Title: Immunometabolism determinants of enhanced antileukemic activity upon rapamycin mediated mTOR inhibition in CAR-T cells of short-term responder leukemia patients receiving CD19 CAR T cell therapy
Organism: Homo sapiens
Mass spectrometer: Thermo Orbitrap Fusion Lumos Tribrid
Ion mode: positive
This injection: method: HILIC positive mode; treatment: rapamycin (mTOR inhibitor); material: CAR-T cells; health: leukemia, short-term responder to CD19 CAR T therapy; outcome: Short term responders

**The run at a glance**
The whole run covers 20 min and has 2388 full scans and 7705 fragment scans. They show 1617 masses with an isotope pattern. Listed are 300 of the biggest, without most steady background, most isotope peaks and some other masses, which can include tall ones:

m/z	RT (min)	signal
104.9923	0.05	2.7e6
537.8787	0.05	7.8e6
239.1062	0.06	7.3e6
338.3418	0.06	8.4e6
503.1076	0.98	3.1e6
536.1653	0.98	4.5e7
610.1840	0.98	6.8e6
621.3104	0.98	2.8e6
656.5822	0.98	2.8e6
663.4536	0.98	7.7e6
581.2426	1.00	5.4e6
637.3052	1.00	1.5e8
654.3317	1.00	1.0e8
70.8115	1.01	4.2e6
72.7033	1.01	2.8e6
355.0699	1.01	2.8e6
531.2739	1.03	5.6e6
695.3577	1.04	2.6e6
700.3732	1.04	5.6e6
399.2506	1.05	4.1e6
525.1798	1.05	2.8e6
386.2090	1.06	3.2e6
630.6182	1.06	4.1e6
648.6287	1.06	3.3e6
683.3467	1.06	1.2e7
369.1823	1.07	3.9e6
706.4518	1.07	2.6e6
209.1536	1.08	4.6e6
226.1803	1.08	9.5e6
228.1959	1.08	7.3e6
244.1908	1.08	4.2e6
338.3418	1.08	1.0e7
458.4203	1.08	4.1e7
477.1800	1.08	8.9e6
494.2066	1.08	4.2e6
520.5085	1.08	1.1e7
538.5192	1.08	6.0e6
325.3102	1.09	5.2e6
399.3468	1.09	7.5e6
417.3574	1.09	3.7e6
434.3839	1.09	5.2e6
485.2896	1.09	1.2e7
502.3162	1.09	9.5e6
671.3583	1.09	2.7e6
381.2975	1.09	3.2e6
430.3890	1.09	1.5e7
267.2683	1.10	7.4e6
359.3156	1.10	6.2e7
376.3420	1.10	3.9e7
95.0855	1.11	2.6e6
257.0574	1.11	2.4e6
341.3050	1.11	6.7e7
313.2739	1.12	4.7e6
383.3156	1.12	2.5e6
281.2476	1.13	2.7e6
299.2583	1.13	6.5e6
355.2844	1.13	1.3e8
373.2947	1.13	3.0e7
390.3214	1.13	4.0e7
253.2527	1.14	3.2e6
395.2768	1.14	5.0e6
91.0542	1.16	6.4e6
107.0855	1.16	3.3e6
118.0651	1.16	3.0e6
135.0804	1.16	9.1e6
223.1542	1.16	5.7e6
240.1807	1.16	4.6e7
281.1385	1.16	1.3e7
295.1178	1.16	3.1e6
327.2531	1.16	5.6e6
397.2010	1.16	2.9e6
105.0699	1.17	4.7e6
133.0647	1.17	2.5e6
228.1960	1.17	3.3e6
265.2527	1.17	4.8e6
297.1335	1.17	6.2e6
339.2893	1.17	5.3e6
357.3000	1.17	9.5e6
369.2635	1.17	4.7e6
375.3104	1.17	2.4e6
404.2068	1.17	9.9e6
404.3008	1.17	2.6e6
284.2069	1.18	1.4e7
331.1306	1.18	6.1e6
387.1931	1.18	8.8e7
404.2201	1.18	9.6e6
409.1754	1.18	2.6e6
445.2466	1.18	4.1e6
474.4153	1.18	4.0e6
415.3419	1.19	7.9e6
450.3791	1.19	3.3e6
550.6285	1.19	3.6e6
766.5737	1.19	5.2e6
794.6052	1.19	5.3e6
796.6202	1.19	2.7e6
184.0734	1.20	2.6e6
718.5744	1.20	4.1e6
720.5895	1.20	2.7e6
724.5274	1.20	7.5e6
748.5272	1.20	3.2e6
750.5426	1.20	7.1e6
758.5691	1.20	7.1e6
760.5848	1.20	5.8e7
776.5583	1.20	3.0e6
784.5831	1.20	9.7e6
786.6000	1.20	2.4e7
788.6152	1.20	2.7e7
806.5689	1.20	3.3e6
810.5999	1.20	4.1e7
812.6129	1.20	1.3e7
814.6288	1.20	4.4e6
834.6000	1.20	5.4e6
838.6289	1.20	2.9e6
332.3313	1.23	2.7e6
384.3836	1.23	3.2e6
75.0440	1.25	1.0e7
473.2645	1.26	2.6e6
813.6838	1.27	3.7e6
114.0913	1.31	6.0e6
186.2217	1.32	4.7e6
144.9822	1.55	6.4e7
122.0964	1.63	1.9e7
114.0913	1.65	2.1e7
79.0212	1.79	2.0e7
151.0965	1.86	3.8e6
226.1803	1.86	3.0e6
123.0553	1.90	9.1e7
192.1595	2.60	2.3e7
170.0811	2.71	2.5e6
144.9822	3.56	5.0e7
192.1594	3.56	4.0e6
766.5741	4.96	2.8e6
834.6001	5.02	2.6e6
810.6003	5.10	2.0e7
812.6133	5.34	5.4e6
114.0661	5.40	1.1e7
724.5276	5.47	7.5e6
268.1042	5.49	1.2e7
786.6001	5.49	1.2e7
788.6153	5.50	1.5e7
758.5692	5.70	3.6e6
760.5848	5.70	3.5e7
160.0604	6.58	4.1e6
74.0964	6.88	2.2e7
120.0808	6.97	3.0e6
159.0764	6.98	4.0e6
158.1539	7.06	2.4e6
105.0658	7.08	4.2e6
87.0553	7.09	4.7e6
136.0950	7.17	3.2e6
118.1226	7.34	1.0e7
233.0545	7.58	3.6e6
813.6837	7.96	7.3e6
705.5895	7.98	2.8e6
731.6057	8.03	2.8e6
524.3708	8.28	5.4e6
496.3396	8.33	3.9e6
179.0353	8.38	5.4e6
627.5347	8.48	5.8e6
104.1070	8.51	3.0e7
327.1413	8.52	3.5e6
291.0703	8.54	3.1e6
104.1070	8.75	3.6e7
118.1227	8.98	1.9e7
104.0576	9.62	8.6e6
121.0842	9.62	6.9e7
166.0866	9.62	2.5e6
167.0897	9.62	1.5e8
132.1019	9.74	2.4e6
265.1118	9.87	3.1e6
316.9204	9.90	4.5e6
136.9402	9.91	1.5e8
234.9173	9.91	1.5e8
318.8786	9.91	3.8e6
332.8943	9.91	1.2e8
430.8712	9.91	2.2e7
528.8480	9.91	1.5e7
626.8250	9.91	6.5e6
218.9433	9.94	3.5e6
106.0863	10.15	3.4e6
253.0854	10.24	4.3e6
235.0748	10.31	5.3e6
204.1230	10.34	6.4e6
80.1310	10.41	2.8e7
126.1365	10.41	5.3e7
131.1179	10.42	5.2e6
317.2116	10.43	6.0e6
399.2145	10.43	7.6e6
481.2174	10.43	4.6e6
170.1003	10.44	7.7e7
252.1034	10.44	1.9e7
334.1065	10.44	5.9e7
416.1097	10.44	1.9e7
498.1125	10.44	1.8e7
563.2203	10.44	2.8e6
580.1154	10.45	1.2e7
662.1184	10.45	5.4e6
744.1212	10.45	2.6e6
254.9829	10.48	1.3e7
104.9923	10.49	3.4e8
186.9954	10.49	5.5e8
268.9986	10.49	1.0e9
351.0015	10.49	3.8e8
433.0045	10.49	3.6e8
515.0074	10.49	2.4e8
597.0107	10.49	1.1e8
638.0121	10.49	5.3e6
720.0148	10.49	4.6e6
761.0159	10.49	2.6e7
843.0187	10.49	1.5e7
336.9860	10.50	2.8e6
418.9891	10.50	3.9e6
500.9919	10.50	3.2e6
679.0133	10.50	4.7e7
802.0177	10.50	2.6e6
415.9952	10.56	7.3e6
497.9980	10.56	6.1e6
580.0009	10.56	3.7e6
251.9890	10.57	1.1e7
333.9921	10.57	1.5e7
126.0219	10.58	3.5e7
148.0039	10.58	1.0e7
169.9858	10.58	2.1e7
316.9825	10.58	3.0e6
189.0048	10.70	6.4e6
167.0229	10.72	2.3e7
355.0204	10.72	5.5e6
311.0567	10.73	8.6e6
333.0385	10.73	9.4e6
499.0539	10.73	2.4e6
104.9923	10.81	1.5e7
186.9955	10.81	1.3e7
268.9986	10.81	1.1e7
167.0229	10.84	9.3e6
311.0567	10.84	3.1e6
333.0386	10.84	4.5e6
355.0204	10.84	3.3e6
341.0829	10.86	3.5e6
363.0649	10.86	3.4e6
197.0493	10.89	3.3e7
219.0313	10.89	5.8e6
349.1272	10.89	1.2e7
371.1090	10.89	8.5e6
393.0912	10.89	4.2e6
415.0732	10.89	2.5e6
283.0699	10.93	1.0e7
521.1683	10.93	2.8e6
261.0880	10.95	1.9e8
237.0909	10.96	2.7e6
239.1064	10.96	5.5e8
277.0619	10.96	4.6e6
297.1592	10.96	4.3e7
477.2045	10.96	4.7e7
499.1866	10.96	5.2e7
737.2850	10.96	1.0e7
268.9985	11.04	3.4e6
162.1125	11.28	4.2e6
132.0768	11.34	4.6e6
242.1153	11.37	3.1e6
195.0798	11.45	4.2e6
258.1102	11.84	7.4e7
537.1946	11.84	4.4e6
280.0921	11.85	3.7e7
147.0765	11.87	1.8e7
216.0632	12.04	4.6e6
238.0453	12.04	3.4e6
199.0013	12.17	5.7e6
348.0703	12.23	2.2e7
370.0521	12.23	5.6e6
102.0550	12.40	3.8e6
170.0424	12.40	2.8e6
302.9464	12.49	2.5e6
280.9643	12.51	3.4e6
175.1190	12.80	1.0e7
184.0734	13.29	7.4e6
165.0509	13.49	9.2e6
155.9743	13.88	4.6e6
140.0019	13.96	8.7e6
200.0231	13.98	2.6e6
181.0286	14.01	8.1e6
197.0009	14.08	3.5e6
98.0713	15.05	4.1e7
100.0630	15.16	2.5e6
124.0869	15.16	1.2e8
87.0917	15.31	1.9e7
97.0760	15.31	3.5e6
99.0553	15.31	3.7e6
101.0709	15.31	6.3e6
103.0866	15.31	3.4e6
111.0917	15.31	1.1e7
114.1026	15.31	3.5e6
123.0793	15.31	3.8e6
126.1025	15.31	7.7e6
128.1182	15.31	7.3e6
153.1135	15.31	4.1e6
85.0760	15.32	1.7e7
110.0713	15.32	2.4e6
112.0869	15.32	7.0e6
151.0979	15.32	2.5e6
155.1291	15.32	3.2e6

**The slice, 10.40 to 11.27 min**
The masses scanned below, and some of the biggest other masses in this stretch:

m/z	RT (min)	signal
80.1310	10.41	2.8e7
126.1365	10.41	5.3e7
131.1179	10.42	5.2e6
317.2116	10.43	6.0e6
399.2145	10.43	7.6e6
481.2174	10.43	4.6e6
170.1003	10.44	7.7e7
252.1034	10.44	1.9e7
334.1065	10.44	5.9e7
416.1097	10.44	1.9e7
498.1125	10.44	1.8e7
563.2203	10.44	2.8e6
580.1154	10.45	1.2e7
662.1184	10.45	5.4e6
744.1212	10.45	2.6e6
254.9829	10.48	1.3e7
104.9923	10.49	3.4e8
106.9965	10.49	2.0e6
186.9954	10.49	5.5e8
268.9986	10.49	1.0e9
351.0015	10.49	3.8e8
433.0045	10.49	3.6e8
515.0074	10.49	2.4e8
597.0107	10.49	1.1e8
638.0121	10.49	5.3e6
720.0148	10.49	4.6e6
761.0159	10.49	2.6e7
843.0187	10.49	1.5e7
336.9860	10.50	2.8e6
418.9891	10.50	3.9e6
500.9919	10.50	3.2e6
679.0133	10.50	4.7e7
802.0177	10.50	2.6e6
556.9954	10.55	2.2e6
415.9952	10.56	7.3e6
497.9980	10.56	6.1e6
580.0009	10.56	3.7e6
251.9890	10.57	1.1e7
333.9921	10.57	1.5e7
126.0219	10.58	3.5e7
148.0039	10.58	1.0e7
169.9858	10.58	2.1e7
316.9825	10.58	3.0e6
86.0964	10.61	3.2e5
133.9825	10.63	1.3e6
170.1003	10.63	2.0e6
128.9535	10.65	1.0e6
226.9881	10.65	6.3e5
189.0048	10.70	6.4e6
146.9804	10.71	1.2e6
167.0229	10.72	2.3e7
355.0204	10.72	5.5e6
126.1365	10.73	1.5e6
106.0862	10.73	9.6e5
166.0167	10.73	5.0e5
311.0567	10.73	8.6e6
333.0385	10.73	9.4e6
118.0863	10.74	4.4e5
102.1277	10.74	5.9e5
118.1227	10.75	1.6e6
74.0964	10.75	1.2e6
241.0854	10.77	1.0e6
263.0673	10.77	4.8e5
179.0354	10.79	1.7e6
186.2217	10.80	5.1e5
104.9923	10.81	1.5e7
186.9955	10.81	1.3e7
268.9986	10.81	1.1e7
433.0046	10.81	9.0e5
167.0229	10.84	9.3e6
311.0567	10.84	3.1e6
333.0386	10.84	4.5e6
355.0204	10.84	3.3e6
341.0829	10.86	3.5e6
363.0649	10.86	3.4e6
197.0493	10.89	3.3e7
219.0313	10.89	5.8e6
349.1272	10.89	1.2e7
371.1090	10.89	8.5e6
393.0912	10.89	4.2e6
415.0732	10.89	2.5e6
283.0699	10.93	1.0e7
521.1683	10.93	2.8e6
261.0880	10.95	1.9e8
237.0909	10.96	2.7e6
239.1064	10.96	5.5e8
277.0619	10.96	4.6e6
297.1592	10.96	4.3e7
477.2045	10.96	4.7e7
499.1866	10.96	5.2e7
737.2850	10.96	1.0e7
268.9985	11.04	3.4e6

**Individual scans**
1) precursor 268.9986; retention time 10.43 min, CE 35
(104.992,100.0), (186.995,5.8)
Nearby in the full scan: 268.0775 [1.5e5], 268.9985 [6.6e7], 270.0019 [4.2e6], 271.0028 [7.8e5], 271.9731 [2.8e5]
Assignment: Likely salt cluster ion: C6H9O6Na4+.

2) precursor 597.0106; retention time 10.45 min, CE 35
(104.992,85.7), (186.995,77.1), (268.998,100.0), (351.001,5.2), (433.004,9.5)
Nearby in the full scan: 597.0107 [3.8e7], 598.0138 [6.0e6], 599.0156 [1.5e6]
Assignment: Likely salt cluster ion: C14H21O14Na8+.

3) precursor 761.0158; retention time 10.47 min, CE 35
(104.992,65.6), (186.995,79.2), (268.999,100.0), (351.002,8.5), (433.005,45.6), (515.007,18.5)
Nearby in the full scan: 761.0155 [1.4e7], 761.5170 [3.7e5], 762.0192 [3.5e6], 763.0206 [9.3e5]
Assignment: Likely salt cluster ion: C18H27O18Na10+.

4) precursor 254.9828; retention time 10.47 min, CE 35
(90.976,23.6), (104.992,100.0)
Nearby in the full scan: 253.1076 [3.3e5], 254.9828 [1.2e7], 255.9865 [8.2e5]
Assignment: Likely salt cluster ion: C5H7O6Na4+.

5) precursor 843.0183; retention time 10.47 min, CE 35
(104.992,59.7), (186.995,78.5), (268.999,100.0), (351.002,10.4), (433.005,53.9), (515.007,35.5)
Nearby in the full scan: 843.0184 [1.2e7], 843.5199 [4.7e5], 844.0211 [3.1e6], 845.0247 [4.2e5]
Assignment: Likely salt cluster ion: C20H30O20Na11+.

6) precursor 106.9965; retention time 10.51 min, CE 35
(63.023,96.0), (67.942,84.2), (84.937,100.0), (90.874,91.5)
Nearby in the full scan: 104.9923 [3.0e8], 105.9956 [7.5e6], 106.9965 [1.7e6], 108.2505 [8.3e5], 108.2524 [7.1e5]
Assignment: Likely inorganic or metal-containing ion.

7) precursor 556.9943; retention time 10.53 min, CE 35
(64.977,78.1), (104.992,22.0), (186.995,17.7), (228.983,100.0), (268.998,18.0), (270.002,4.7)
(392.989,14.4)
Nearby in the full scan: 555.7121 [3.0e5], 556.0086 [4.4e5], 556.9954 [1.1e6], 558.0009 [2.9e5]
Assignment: Likely inorganic or metal-containing ion.

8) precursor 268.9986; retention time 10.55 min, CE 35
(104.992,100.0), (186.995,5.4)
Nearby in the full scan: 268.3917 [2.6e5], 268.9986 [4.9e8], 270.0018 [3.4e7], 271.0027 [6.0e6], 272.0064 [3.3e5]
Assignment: Likely salt cluster ion: C6H9O6Na4+.

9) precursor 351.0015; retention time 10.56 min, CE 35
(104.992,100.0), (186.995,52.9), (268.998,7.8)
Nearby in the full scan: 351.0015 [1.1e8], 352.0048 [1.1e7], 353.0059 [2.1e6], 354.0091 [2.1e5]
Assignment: Likely salt cluster ion: C8H12O8Na5+.

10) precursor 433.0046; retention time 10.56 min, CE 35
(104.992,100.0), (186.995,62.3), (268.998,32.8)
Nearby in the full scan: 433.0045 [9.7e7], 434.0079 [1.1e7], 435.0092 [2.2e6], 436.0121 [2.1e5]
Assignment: Likely salt cluster ion: C10H15O10Na6+.

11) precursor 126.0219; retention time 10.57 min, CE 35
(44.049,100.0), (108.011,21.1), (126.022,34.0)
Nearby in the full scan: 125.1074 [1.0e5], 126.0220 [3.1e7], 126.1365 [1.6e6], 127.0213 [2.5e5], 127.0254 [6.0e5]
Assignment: Taurine, NCCS(=O)(=O)O; C2H7NO3S, [M+H]+. No standard was run.
Candidates for C2H7NO3S [M+H]+, with the chance of each:
  Taurine, NCCS(=O)(=O)O, p=94%
  other, p=6%
Peak formulas, by exact mass:
  126.022 C2H8NO3S+ precursor
  108.011 C2H6NO2S+ (loss of H2O)
  44.049 C2H6N+ (loss of H2O3S)

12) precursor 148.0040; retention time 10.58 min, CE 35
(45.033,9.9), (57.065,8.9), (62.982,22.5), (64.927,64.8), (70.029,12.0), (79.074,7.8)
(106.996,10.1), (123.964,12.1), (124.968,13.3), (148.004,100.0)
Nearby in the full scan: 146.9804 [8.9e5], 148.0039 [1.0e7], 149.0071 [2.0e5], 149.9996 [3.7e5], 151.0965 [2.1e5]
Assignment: Comes out with scan 11, and together they fit one molecule, C2H7NO3S, as [M+H]+ there and [M+Na]+ here. That would make the ion C2H7NNaO3S+.

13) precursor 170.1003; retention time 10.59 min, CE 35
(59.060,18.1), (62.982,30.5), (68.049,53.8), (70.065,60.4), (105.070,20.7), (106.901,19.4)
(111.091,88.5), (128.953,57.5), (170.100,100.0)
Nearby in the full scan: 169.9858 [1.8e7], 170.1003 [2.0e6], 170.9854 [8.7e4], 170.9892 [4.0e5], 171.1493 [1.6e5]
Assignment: By mass alone: 70.065 C4H8N+, 68.049 C4H6N+, 59.060 C2H7N2+. Possible markers: 70.065 (proline immonium). Formula: undetermined. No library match. The spectrum may be mixed.

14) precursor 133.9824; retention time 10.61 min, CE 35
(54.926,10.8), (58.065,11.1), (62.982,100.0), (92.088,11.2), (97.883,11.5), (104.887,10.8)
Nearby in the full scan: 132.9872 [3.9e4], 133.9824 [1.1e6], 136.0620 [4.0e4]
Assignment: Likely inorganic or metal-containing ion.

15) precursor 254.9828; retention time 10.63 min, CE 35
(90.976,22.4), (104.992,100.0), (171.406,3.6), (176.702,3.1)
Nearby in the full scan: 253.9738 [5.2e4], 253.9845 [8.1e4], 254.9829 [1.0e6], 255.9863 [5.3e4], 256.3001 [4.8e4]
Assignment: Likely salt cluster ion: C5H7O6Na4+. A better scan would help confirm this.

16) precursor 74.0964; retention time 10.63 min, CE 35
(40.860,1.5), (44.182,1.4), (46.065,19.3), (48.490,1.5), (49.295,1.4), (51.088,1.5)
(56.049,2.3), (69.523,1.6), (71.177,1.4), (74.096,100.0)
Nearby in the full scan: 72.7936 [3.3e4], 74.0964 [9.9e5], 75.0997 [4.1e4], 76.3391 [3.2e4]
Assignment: Composition C4H12N+; not identified further. Likely class: Organonitrogen compounds. May be an in-source fragment.
Peak formulas, by exact mass:
  74.096 C4H12N+ precursor
  46.065 C2H8N+ (loss of C2H4)

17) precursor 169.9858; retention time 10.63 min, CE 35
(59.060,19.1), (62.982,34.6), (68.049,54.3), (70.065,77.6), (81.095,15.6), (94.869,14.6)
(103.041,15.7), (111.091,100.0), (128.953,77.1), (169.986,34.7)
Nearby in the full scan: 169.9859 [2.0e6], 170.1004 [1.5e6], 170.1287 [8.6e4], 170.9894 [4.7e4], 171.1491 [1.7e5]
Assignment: Appears at about the same time as scan 11, and together they fit one molecule, C2H7NO3S, as [M+H]+ there and [M+2Na-H]+ here. From this scan alone: Formula: undetermined. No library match.

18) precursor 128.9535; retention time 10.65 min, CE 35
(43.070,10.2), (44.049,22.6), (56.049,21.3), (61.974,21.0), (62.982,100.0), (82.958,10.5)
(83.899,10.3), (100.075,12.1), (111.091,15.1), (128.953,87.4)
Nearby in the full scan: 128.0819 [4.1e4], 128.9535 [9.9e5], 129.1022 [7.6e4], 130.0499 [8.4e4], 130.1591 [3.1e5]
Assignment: Formula: undetermined. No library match.

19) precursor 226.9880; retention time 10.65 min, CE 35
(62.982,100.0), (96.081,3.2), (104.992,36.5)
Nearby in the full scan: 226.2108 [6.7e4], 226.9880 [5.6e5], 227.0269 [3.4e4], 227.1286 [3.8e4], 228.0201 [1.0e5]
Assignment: Likely salt cluster ion: C4H7O5Na4+.

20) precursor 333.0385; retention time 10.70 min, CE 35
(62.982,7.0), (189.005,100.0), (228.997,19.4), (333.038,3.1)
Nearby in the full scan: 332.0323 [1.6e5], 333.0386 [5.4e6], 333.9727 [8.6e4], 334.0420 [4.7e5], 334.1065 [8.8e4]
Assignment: Formula candidates: C11H13N2O8S+, score 0.80. The first would be C11H12N2O8S as [M+H]+. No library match.

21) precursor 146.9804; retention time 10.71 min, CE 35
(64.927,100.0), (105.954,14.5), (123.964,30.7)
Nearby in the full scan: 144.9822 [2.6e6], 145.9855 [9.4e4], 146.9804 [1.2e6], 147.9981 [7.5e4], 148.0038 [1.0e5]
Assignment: Likely inorganic or metal-containing ion.

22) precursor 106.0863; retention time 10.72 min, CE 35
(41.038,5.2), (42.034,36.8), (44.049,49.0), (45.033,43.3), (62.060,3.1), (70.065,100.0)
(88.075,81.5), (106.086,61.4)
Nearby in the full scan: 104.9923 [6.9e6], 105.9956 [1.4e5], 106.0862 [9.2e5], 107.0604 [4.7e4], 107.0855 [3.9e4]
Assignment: Diethanolamine, C4H11NO2, [M+H]+, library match (level 2). SMILES OCCNCCO Regioisomers cannot be ruled out by MS2.
Peak formulas, by exact mass:
  106.086 C4H12NO2+ precursor
  88.075 C4H10NO+ (loss of H2O)
  70.065 C4H8N+ (loss of 2 H2O)
  62.060 C2H8NO+ (loss of C2H4O)
  45.033 C2H5O+ (loss of C2H7NO)
  44.049 C2H6N+ (loss of C2H6O2)
  42.034 C2H4N+
  41.038 C3H5+

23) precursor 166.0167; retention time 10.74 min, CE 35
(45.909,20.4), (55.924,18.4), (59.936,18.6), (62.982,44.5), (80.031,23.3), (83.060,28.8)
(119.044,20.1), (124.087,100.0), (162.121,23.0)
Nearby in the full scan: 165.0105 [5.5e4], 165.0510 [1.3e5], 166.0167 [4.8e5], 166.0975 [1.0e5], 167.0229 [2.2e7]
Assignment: Formula: undetermined. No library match.

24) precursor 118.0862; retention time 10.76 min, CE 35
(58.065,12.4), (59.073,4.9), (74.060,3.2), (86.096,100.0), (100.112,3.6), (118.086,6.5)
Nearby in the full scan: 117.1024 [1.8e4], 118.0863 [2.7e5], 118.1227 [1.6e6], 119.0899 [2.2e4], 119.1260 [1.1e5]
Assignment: Composition C5H12NO2+; not identified further. The spectrum may be mixed.

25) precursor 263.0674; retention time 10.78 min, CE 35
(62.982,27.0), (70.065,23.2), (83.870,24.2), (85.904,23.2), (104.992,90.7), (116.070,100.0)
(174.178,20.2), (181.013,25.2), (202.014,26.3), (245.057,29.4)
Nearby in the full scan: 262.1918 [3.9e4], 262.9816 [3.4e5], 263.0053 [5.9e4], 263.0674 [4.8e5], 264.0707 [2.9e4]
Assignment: C7H16N2NaO5S+; most likely C7H16N2O5S as [M+Na]+. No structure assigned. This ion alone may not settle the call.
Peak formulas, by exact mass:
  245.057 C7H14N2NaO4S+ (loss of H2O)
  202.014 C5H9NNaO4S+ (loss of C2H7NO)
  116.070 C5H10NO2+
  70.065 C4H8N+

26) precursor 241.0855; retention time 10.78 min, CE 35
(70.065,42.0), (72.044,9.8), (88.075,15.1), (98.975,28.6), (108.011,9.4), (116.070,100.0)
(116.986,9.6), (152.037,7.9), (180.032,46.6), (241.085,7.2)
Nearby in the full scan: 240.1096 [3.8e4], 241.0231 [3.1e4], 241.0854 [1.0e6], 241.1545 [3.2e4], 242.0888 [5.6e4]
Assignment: Comes out with scan 25, and together they fit one molecule, C7H16N2O5S, as [M+Na]+ there and [M+H]+ here. That would make the ion C7H17N2O5S+.
Candidates for C7H16N2O5S [M+H]+, with the chance of each:
  O=CN(CCO)CCNCCS(=O)(=O)O (in silico), p=22%
  other, p=78%
Peak formulas, by exact mass:
  241.085 C7H17N2O5S+ precursor
  180.032 C5H10NO4S+ (loss of C2H7NO)
  152.037 C4H10NO3S+ (loss of C3H7NO2)
  116.070 C5H10NO2+
  108.011 C2H6NO2S+
  98.975 H3O4S+
  88.075 C4H10NO+
  72.044 C3H6NO+
  70.065 C4H8N+

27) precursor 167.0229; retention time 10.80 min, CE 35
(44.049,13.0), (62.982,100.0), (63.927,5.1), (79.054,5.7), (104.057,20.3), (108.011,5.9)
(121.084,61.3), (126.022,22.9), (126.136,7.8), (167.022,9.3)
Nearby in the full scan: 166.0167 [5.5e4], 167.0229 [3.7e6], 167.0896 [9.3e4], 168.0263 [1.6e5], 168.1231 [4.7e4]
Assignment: By mass alone: 44.049 C2H6N+. Formula: undetermined. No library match.

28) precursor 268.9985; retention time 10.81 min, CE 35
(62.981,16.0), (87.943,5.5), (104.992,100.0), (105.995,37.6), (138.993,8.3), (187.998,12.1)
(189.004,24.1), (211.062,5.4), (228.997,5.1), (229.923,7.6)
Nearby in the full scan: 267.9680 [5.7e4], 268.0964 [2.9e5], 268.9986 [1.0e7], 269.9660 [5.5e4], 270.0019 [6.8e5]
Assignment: Likely salt cluster ion: C6H9O6Na4+.

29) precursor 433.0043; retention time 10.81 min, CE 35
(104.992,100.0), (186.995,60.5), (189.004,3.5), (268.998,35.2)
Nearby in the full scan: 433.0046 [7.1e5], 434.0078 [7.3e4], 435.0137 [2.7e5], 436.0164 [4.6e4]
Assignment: Likely salt cluster ion: C10H15O10Na6+.

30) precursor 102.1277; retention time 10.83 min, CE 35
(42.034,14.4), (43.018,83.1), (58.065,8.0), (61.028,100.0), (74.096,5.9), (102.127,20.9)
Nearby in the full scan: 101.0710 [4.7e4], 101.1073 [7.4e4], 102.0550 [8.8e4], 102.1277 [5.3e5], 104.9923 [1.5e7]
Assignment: Composition C6H16N+; not identified further. Some main peaks are unassigned, so the spectrum may be mixed.

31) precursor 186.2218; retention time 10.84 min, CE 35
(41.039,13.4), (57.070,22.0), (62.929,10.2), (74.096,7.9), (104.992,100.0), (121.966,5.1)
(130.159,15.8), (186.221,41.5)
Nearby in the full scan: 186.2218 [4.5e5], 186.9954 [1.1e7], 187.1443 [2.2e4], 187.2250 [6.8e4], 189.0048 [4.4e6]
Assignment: Composition C12H28N+; not identified further. Some main peaks are unassigned, so the spectrum may be mixed.

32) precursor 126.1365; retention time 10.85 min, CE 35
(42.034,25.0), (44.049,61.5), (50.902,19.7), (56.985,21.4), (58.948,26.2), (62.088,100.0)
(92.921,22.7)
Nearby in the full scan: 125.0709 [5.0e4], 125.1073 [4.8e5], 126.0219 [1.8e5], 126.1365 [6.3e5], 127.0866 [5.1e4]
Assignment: Formula: undetermined. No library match.

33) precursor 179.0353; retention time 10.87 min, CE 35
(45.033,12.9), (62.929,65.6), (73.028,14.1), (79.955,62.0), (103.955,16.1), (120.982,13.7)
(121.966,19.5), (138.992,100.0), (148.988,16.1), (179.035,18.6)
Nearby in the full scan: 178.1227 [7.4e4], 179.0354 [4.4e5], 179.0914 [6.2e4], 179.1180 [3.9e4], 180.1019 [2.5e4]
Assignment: By mass alone: 73.028 C3H5O2+, 45.033 C2H5O+. Formula: undetermined. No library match.

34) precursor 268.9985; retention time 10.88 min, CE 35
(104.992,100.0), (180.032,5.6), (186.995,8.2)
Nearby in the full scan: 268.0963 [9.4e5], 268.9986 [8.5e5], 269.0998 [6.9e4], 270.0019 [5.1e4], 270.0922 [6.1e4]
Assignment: Likely salt cluster ion: C6H9O6Na4+.

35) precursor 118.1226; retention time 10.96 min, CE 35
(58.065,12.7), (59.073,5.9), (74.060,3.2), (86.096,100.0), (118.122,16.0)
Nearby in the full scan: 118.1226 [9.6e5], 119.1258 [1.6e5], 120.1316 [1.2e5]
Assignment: Composition C6H16NO+; not identified further.
Peak formulas, by exact mass:
  118.122 C6H16NO+ precursor
  86.096 C5H12N+ (loss of CH4O)
  58.065 C3H8N+ (loss of C3H8O)

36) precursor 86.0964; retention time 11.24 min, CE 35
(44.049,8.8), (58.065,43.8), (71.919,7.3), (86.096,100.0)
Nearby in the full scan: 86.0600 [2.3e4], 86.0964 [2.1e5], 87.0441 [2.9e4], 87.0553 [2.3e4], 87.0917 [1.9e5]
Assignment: C5H12N+; most likely C5H11N as [M+H]+. No structure assigned.
Peak formulas, by exact mass:
  86.096 C5H12N+ precursor
  58.065 C3H8N+ (loss of C2H4)
  44.049 C2H6N+ (loss of C3H6)

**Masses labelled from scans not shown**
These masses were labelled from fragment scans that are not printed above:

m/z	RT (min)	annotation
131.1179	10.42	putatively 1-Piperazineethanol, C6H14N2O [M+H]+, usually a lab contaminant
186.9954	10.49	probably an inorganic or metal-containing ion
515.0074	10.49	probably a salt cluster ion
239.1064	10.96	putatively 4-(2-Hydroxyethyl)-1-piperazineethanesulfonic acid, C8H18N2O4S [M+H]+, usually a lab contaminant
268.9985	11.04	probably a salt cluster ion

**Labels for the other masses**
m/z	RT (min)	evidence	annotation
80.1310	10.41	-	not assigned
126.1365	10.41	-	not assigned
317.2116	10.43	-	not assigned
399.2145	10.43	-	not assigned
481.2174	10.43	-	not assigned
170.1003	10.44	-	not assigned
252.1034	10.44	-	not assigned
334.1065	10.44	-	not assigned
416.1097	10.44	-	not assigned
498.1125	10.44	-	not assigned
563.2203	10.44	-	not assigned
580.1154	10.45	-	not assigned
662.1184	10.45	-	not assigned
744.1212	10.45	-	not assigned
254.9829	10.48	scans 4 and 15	probably a salt cluster ion
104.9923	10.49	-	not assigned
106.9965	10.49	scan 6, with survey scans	probably an isotope peak of 104.9923
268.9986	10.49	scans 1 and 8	probably a salt cluster ion
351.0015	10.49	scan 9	probably a salt cluster ion
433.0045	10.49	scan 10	probably a salt cluster ion
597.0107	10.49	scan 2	probably a salt cluster ion
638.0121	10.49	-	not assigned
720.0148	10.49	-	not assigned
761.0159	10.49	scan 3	probably a salt cluster ion
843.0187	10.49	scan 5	probably a salt cluster ion
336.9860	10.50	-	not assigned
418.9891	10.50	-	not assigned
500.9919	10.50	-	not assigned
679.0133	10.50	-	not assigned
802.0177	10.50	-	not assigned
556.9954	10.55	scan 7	probably an inorganic or metal-containing ion
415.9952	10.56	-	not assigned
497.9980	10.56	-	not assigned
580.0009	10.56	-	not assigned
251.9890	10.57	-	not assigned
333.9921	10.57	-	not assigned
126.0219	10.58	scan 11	Taurine, C2H7NO3S [M+H]+
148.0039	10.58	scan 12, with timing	probably [M+Na]+ of the molecule that gives 126.0219 (Taurine)
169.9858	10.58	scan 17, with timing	probably [M+2Na-H]+ of the molecule that gives 126.0219 (Taurine)
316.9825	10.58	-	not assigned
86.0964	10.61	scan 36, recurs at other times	probably C5H11N [M+H]+ (perhaps background, or a peak's tail)
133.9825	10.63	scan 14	probably an inorganic or metal-containing ion
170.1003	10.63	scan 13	not assigned
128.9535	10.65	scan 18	not assigned
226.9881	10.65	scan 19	probably a salt cluster ion
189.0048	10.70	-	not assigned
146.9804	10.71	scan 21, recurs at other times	probably an inorganic or metal-containing ion (perhaps background, or a peak's tail)
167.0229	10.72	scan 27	not assigned
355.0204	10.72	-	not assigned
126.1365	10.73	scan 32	not assigned
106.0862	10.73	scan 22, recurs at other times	putatively Diethanolamine, C4H11NO2 [M+H]+, usually a lab contaminant (perhaps background, or a peak's tail)
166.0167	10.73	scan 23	not assigned
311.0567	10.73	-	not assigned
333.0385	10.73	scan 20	not assigned
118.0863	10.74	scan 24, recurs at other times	probably C5H12NO2+ (the spectrum may be mixed) (perhaps background, or a peak's tail)
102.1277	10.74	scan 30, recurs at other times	probably C6H16N+ (the spectrum may be mixed) (perhaps background, or a peak's tail)
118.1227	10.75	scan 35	C6H16NO+
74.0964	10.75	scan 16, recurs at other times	C4H12N+ (perhaps background, or a peak's tail)
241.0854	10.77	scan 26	probably C7H16N2O5S [M+H]+
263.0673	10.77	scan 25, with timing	probably [M+Na]+ of the molecule that gives 241.0854 (C7H16N2O5S)
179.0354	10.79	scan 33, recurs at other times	not assigned (perhaps background, or a peak's tail)
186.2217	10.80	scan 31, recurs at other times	probably C12H28N+ (the spectrum may be mixed) (perhaps background, or a peak's tail)
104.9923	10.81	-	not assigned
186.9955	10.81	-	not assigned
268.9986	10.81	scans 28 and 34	probably a salt cluster ion
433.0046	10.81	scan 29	probably a salt cluster ion
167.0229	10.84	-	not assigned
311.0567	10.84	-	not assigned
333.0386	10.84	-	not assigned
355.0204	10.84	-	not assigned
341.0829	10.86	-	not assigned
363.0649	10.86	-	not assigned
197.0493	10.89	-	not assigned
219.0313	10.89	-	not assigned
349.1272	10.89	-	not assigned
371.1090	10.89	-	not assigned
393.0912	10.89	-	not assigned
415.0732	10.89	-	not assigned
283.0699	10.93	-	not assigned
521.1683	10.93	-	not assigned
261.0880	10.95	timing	probably [M+Na]+ of the molecule that gives 239.1064 (C8H18N2O4S), usually a lab contaminant
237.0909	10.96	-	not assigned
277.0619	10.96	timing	probably [M+K]+ of the molecule that gives 239.1064 (C8H18N2O4S), usually a lab contaminant
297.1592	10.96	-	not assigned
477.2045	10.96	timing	probably [2M+H]+ of the molecule that gives 239.1064 (C8H18N2O4S), usually a lab contaminant
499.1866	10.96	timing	probably [2M+Na]+ of the molecule that gives 239.1064 (C8H18N2O4S), usually a lab contaminant
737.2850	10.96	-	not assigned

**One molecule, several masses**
- At 10.58 min, 3 masses probably come from one molecule, Taurine (C2H7NO3S): 126.0219 [M+H]+, 148.0039 [M+Na]+ and 169.9858 [M+2Na-H]+.
- At 10.77 min, 2 masses probably come from one molecule, C7H16N2O5S: 241.0854 [M+H]+ and 263.0673 [M+Na]+.
- At 10.96 min, 5 masses probably come from one molecule, putatively 4-(2-Hydroxyethyl)-1-piperazineethanesulfonic acid (C8H18N2O4S), usually a lab contaminant: 239.1064 [M+H]+, 261.0880 [M+Na]+, 277.0619 [M+K]+, 477.2045 [2M+H]+ and 499.1866 [2M+Na]+.